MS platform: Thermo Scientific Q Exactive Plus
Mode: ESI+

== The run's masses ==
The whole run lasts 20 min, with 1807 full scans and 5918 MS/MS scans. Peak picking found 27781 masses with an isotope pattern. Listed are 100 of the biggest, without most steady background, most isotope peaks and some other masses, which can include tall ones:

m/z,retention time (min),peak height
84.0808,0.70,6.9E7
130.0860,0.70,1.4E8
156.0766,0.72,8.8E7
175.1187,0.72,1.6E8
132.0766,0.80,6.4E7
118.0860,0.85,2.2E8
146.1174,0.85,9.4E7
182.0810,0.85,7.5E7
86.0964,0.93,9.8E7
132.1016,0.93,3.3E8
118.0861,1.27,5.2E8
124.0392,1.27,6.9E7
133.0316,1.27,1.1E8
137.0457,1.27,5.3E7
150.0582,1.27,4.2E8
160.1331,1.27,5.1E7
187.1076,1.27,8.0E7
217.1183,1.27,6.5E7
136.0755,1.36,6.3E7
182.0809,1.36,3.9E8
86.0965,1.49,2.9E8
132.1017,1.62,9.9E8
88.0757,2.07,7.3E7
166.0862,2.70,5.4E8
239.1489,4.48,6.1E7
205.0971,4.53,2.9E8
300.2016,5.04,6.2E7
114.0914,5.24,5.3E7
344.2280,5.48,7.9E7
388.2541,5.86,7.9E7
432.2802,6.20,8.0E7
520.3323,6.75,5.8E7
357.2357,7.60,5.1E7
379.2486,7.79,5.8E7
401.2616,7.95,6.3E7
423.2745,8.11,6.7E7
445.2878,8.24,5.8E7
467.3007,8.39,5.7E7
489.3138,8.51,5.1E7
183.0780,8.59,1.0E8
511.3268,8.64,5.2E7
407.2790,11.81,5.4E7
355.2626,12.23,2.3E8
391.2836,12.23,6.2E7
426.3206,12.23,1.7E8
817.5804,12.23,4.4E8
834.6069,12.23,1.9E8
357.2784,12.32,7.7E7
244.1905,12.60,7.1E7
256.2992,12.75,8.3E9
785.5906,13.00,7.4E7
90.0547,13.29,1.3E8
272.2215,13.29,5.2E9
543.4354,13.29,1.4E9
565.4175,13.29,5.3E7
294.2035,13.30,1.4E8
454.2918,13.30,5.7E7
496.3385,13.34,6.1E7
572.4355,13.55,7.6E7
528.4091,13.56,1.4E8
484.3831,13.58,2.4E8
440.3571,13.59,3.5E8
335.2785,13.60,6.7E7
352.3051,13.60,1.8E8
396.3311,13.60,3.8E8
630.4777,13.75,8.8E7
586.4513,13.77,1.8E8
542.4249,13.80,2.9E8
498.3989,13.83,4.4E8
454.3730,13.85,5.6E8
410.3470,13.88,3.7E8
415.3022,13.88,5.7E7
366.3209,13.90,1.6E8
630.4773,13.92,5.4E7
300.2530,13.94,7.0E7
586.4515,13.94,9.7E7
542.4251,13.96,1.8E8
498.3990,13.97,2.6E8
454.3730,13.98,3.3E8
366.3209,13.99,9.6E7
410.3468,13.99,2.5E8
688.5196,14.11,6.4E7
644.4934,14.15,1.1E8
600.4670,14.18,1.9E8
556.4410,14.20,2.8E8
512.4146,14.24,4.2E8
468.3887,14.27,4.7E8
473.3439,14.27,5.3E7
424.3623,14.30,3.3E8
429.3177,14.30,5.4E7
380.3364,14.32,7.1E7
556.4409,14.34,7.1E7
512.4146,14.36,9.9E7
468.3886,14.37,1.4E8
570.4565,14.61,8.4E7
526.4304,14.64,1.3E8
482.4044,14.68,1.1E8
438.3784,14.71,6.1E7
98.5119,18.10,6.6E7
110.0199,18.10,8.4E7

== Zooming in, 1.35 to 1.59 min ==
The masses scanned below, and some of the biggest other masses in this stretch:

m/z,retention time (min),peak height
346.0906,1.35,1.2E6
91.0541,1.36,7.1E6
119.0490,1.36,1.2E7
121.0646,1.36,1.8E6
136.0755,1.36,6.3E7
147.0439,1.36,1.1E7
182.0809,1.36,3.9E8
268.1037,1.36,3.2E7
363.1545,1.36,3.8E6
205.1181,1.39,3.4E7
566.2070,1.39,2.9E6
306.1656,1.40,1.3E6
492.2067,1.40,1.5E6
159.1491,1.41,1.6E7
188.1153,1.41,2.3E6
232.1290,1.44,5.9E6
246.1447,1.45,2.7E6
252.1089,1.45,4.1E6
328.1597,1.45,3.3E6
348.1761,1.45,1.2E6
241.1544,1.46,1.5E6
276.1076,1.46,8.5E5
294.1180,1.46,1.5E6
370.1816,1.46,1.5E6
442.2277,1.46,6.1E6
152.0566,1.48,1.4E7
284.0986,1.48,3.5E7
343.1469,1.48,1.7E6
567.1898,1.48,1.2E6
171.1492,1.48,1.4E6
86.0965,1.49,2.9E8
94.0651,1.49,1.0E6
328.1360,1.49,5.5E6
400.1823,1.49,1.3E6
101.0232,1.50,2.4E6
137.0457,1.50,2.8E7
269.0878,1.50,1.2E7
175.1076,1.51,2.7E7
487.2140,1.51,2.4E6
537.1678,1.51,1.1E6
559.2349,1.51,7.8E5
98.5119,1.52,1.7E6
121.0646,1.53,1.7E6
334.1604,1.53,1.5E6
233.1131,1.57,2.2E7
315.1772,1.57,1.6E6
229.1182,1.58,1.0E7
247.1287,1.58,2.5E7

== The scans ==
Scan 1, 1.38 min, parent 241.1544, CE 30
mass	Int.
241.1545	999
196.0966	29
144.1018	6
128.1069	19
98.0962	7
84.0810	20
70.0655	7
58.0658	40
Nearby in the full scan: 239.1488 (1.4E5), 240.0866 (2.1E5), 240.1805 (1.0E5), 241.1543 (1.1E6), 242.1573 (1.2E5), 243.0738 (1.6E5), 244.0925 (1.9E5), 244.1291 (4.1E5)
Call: The ion is C12H21N2O3+. (p = 1.00). Class: Carboxylic acids and derivatives.
Peaks:
58.0658 C3H8N+
70.0655 C4H8N+
84.0810 C5H10N+
98.0962 C6H12N+
128.1069 C7H14NO+
144.1018 C7H14NO2+ (loss of C5H7NO)
196.0966 C10H14NO3+ (loss of C2H7N)
241.1545 C12H21N2O3+ precursor

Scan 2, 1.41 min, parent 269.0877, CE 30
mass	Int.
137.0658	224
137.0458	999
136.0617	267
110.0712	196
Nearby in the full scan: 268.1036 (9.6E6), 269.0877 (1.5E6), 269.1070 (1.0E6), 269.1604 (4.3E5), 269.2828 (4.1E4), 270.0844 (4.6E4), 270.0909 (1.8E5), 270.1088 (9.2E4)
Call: [M+H]+ of C10H12N4O5, probably Inosine, O=c1nc[nH]c2c1ncn2C1OC(CO)C(O)C1O. (p = 0.83) Class: Purine nucleosides. The spectrum may be mixed.
Chance of each structure for C10H12N4O5 [M+H]+:
Inosine, O=c1nc[nH]c2c1ncn2C1OC(CO)C(O)C1O 0.83
Allopurinol riboside, OCC1OC(n2ncc3c(O)ncnc32)C(O)C1O 0.07
none of these 0.10
Peaks:
110.0712 C5H8N3+
137.0458 C5H5N4O+ from *n1cnc2c(=O)nc[nH]c21

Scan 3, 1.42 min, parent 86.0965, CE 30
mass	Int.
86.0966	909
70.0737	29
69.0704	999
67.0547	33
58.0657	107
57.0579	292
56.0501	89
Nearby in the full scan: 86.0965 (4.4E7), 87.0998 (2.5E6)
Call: The ion is C5H12N+. (p = 1.00).
Peaks:
56.0501 C3H6N+ (loss of C2H6)
58.0657 C3H8N+ (loss of C2H4)
69.0704 C5H9+ (loss of NH3)
86.0966 C5H12N+ precursor

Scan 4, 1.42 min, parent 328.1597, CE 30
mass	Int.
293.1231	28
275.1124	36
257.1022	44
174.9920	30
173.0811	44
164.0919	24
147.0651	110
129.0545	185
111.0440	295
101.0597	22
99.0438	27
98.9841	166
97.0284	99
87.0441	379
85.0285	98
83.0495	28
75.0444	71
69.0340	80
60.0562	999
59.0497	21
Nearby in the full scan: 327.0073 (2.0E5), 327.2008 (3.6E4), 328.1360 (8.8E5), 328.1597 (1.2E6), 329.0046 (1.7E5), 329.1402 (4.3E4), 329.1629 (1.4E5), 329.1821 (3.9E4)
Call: By mass alone: 111.0440 C6H7O2+, 97.0284 C5H5O2+, 87.0441 C4H7O2+, 85.0285 C4H5O2+, 75.0444 C3H7O2+, 69.0340 C4H5O+. No confident formula. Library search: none.

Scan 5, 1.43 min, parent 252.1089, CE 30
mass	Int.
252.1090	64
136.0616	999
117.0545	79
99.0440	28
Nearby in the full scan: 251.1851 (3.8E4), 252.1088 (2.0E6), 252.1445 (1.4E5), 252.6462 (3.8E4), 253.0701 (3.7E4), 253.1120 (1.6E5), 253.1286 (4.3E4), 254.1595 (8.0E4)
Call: Putatively Deoxyadenosine (C10H13N5O3, [M+H]+): Nc1ncnc2c1ncn2C1CC(O)C(CO)O1. Belongs to Nucleosides, nucleotides, and analogues > Purine nucleosides.
Peaks:
99.0440 C5H7O2+
117.0545 C5H9O3+ from *C1CC(O)C(CO)O1
136.0616 C5H6N5+ protonated adenine
252.1090 C10H14N5O3+ precursor

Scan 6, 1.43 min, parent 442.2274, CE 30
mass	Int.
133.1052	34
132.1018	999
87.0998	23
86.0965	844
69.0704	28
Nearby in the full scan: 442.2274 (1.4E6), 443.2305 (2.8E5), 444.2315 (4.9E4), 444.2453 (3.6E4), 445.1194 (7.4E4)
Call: By mass alone: 132.1018 C6H14NO2+, 86.0965 C5H12N+. Possible markers: 86.0965 (leucine or isoleucine immonium). Tentative formulas, best first: C18H36NO11+, score 0.77; C22H36NO6S+, score 0.15. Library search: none.

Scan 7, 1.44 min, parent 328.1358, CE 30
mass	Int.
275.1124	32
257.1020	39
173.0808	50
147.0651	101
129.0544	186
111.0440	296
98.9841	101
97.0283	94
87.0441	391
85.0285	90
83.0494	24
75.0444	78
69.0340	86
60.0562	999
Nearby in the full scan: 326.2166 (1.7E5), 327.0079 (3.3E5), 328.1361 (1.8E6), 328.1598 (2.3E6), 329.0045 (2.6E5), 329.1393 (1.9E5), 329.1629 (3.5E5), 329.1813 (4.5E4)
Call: By mass alone: 111.0440 C6H7O2+, 97.0283 C5H5O2+, 87.0441 C4H7O2+, 85.0285 C4H5O2+, 75.0444 C3H7O2+, 69.0340 C4H5O+. No confident formula. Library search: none. The spectrum may be mixed.

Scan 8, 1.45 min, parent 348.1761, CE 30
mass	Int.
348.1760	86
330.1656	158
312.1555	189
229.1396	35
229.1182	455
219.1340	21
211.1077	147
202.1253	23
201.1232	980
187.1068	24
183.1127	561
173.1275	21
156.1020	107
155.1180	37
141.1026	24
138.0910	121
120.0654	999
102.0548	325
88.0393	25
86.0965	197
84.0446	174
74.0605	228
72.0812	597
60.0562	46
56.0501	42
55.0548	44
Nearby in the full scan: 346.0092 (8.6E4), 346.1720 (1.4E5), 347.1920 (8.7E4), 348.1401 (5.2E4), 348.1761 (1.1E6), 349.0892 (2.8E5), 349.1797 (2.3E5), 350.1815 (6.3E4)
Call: Likely formula C14H25N3O7 ([M+H]+, ion C14H26N3O7+). (p = 1.00). Class: Polypeptides.
Chance of each structure for C14H25N3O7 [M+H]+:
Glu-Val-Thr, CC(C)C(NC(=O)C(N)CCC(=O)O)C(=O)NC(C(=O)O)C(C)O 0.46
none of these 0.54
Peaks:
55.0548 C4H7+
56.0501 C3H6N+
72.0812 C4H10N+
74.0605 C3H8NO+
84.0446 C4H6NO+
86.0965 C5H12N+
102.0548 C4H8NO2+
120.0654 C4H10NO3+
138.0910 C8H12NO+
156.1020 C8H14NO2+
183.1127 C9H15N2O2+
201.1232 C9H17N2O3+
211.1077 C10H15N2O3+
229.1182 C10H17N2O4+
312.1555 C14H22N3O5+ (loss of 2 H2O)
330.1656 C14H24N3O6+ (loss of H2O)
348.1760 C14H26N3O7+ precursor

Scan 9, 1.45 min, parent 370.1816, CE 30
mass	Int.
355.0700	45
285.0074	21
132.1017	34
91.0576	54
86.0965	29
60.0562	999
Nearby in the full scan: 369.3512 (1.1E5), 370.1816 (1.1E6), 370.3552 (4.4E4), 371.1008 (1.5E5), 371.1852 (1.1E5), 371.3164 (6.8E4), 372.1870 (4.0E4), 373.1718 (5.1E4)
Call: Tentative formulas, best first: C13H28N3O9+, score 0.18. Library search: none.

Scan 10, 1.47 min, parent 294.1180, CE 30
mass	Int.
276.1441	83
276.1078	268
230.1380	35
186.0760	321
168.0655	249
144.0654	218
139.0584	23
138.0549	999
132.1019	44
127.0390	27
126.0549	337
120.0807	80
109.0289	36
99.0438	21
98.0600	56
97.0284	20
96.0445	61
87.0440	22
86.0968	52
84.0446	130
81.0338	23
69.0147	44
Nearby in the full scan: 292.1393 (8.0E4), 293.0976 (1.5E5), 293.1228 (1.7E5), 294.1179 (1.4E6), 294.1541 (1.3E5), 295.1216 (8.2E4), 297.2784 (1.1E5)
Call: Putatively N-Acetylmuramic Acid (C11H19NO8, [M+H]+): CC(=O)NC1C(O)OC(CO)C(O)C1OC(C)C(=O)O Regioisomers cannot be ruled out by MS2. Compound class: Organic oxygen compounds / Organooxygen compounds.
Peaks:
81.0338 C5H5O+
84.0446 C4H6NO+
96.0445 C5H6NO+
97.0284 C5H5O2+
98.0600 C5H8NO+
99.0438 C5H7O2+
109.0289 C6H5O2+
126.0549 C6H8NO2+
127.0390 C6H7O3+
138.0549 C7H8NO2+
144.0654 C6H10NO3+
168.0655 C8H10NO3+
186.0760 C8H12NO4+
276.1078 C11H18NO7+ (loss of H2O)

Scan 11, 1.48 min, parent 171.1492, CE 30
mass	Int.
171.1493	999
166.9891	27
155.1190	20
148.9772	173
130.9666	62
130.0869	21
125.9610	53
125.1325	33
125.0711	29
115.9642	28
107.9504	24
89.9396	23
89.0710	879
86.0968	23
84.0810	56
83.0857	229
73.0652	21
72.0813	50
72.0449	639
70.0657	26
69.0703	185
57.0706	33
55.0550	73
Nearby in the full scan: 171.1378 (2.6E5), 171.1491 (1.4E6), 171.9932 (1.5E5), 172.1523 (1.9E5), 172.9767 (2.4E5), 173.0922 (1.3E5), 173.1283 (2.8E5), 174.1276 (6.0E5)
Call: Likely formula C9H18N2O ([M+H]+, ion C9H19N2O+). (p = 0.88).
Chance of each structure for C9H18N2O [M+H]+:
3-Cyclohexyl-1,1-dimethylurea, CN(C)C(=O)NC1CCCCC1 0.27
none of these 0.73
Peaks:
55.0550 C4H7+
69.0703 C5H9+
72.0449 C3H6NO+ (loss of C6H13N)
72.0813 C4H10N+ (loss of C5H9NO)
83.0857 C6H11+ (loss of C3H8N2O)
84.0810 C5H10N+ (loss of C4H9NO)
89.0710 C3H9N2O+ (loss of C6H10)
171.1493 C9H19N2O+ precursor

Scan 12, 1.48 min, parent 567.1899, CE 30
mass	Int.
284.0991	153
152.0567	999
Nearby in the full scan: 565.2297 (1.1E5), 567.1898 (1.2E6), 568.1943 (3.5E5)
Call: The ion is C20H27N10O10+. (p = 0.94).
Chance of each structure for C10H13N5O5 [2M+H]+:
Guanosine, Nc1nc2c(ncn2C2OC(CO)C(O)C2O)c(=O)[nH]1 0.26
Crotonoside, Nc1nc(O)nc2c1ncn2C1OC(CO)C(O)C1O 0.05
9-pentofuranosyl-9H-purin-6-amine 1-oxide, N=c1c2ncn(C3OC(CO)C(O)C3O)c2ncn1O 0.04
none of these 0.65
Peaks:
152.0567 C5H6N5O+

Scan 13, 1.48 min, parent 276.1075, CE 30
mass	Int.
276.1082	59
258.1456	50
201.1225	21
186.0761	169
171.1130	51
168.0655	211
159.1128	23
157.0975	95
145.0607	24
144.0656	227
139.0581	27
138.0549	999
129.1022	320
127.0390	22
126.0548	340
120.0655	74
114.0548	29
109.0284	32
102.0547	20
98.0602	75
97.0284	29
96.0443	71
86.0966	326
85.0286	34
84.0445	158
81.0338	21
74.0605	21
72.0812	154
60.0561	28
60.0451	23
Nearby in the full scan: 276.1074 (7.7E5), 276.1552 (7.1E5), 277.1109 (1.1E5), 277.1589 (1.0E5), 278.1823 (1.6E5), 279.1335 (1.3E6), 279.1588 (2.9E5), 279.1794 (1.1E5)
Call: Comes out with scan 10, and together they fit one molecule, C11H19NO8, as [M+H]+ there and [M+H-H2O]+ here. Tentatively N-Acetylmuramic Acid, CC(=O)NC1C(O)OC(CO)C(O)C1OC(C)C(=O)O (C11H19NO8, [M+H-H2O]+). (p = 0.61). Class: Organooxygen compounds.
Chance of each structure:
N-Acetylmuramic Acid, CC(=O)NC1C(O)OC(CO)C(O)C1OC(C)C(=O)O as [M+H-H2O]+ 0.68
CC(O)=NC1C2OCC(O2)C(O)C1OC(C)C(=O)O as [M+H]+ 0.18
none of these 0.14
Peaks:
72.0812 C4H10N+
84.0445 C4H6NO+
86.0966 C5H12N+
96.0443 C5H6NO+
98.0602 C5H8NO+
120.0655 C4H10NO3+
126.0548 C6H8NO2+
138.0549 C7H8NO2+
144.0656 C6H10NO3+
168.0655 C8H10NO3+
186.0761 C8H12NO4+ (loss of C3H6O3)
276.1082 C11H18NO7+ precursor

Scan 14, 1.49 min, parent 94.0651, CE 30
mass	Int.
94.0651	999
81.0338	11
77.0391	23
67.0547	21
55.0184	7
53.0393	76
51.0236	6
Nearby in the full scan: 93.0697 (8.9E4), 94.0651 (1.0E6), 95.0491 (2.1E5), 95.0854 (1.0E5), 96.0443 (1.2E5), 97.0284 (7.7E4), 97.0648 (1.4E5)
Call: The ion is C6H8N+. (p = 1.00).
Peaks:
51.0236 C4H3+ (loss of C2H5N)
53.0393 C4H5+ (loss of C2H3N)
67.0547 C5H7+ (loss of HCN)
77.0391 C6H5+ (loss of NH3)
94.0651 C6H8N+ precursor

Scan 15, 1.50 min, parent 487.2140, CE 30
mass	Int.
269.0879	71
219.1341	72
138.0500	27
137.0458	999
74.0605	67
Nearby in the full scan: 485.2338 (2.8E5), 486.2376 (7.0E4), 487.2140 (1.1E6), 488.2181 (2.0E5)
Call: By mass alone: 137.0458 C5H5N4O+, 74.0605 C3H8NO+. Tentative formulas, best first: C19H31N6O9+, score 0.22. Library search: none.

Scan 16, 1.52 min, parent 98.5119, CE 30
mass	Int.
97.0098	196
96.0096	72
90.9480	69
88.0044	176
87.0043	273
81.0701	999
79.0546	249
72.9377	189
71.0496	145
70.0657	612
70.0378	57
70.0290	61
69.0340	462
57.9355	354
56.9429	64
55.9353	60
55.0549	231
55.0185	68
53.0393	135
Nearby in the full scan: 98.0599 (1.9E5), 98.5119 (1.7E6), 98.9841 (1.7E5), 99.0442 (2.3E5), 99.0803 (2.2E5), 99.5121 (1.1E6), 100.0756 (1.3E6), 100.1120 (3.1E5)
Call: No confident formula. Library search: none.

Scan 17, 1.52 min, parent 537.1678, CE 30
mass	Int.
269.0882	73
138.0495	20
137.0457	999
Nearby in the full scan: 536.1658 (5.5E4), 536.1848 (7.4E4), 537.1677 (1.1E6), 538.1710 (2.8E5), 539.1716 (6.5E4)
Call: Appears at about the same time as scan 2, and together they fit one molecule, C10H12N4O5, as [M+H]+ there and [2M+H]+ here. The ion is then C20H25N8O10+.
Peaks:
137.0457 C5H5N4O+

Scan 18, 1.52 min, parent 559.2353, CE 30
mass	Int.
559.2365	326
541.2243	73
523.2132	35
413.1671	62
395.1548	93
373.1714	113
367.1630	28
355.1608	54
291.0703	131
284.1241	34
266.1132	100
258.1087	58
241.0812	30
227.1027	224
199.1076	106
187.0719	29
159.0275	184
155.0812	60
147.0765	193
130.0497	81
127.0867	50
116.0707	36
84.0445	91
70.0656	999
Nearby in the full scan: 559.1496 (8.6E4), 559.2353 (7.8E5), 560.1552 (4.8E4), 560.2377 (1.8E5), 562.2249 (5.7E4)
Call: By mass alone: 147.0765 C5H11N2O3+, 130.0497 C5H8NO3+, 127.0867 C6H11N2O+, 84.0445 C4H6NO+, 70.0656 C4H8N+. Possible markers: 70.0656 (proline immonium). Tentative formulas, best first: C22H35N6O11+, score 0.11. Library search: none.

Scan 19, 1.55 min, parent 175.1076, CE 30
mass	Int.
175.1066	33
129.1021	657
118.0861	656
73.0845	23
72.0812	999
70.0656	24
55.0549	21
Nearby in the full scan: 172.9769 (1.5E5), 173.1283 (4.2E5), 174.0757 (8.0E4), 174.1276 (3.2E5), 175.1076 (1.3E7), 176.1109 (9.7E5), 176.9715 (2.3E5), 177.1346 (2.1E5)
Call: Gly-Val, C7H14N2O3, [M+H]+, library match (level 2). SMILES CC(C)C(NC(=O)CN)C(=O)O The spectrum does not separate it from CC(CC(N)=O)NC(C)C(=O)O. (Carboxylic acids and derivatives).
Peaks:
55.0549 C4H7+
70.0656 C4H8N+
72.0812 C4H10N+
118.0861 C5H12NO2+ (loss of C2H3NO)
129.1021 C6H13N2O+ (loss of CH2O2)
175.1066 C7H15N2O3+ precursor

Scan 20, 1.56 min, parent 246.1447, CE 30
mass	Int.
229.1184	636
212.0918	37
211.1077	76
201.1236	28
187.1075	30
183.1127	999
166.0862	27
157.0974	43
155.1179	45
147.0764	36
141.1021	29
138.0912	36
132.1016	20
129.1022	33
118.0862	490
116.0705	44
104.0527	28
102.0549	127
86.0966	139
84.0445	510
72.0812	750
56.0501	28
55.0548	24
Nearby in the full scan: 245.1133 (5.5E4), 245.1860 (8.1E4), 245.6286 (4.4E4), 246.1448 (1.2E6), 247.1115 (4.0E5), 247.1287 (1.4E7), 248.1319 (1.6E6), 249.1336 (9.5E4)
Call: Tentatively Pyroglutamylvaline, CC(C)C(NC(=O)C1CCC(=O)N1)C(=O)O or a related isomer (C10H16N2O4, [M+NH4]+). (p = 0.52). Class: Carboxylic acids and derivatives.
Peaks:
72.0812 C4H10N+
84.0445 C4H6NO+
86.0966 C5H12N+
102.0549 C4H8NO2+
116.0705 C5H10NO2+
118.0862 C5H12NO2+
155.1179 C8H15N2O+ (loss of C2H5NO3)
157.0974 C7H13N2O2+ (loss of C3H7NO2)
183.1127 C9H15N2O2+ (loss of CH5NO2)
211.1077 C10H15N2O3+ (loss of H2O + NH3)
229.1184 C10H17N2O4+ (loss of NH3)

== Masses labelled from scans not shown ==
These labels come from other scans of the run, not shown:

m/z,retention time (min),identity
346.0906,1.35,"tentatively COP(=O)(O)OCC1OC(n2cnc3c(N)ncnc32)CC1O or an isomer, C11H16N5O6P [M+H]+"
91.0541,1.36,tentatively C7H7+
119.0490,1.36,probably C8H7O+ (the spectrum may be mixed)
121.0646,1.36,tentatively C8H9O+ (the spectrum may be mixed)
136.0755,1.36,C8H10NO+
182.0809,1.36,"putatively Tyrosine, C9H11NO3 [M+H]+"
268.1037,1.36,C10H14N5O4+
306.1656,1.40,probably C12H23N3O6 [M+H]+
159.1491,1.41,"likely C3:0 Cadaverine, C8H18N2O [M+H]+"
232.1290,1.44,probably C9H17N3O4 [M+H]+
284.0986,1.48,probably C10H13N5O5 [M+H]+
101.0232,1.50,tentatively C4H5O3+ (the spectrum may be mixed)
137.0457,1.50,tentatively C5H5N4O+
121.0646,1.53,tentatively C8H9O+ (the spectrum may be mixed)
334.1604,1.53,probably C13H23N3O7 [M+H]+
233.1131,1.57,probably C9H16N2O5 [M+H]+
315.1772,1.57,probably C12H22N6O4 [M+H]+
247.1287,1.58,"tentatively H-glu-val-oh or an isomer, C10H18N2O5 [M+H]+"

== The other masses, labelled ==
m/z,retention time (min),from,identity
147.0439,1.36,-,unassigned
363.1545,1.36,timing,probably [2M+H]+ of the molecule that gives 182.0809 (putatively Tyrosine)
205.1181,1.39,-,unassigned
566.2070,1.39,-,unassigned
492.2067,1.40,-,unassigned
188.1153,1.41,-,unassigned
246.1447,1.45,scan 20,"tentatively Pyroglutamylvaline or an isomer, C10H16N2O4 [M+NH4]+"
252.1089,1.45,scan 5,"putatively Deoxyadenosine, C10H13N5O3 [M+H]+"
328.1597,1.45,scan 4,unassigned
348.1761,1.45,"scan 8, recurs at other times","probably C14H25N3O7 [M+H]+ (perhaps background, or a peak's tail)"
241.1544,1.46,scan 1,C12H21N2O3+
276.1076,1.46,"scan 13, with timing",probably [M+H-H2O]+ of the molecule that gives 294.1180 (putatively N-Acetylmuramic Acid)
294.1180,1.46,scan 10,"putatively N-Acetylmuramic Acid, C11H19NO8 [M+H]+"
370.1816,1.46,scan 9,unassigned
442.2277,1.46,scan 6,unassigned
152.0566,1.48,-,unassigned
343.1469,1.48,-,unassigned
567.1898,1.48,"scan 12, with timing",probably [2M+H]+ of the molecule that gives 284.0986 (C10H13N5O5)
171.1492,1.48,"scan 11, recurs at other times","probably C9H18N2O [M+H]+ (perhaps background, or a peak's tail)"
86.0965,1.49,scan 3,C5H12N+
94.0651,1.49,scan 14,C6H8N+
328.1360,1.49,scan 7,unassigned
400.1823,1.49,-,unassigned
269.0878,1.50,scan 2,"likely Inosine, C10H12N4O5 [M+H]+ (the spectrum may be mixed)"
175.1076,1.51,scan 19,"putatively Gly-Val or an isomer, C7H14N2O3 [M+H]+"
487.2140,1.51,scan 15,unassigned
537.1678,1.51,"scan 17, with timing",probably [2M+H]+ of the molecule that gives 269.0878 (likely Inosine)
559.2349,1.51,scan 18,unassigned
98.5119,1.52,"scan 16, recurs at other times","unassigned (perhaps background, or a peak's tail)"
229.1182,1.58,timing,probably [M+H-H2O]+ of the molecule that gives 247.1287 (tentatively H-glu-val-oh or an isomer)

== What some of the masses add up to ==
- At 1.36 min, 2 masses probably come from one molecule, putatively Tyrosine (C9H11NO3): 182.0809 [M+H]+ and 363.1545 [2M+H]+.
- At 1.46 min, 2 masses probably come from one molecule, putatively N-Acetylmuramic Acid (C11H19NO8): 294.1180 [M+H]+ and 276.1076 [M+H-H2O]+.
- At 1.48 min, 2 masses probably come from one molecule, C10H13N5O5: 284.0986 [M+H]+ and 567.1898 [2M+H]+.
- At 1.50 min, 2 masses probably come from one molecule, likely Inosine (C10H12N4O5): 269.0878 [M+H]+ and 537.1678 [2M+H]+.
- At 1.58 min, 2 masses probably come from one molecule, tentatively H-glu-val-oh or an isomer (C10H18N2O5): 247.1287 [M+H]+ and 229.1182 [M+H-H2O]+.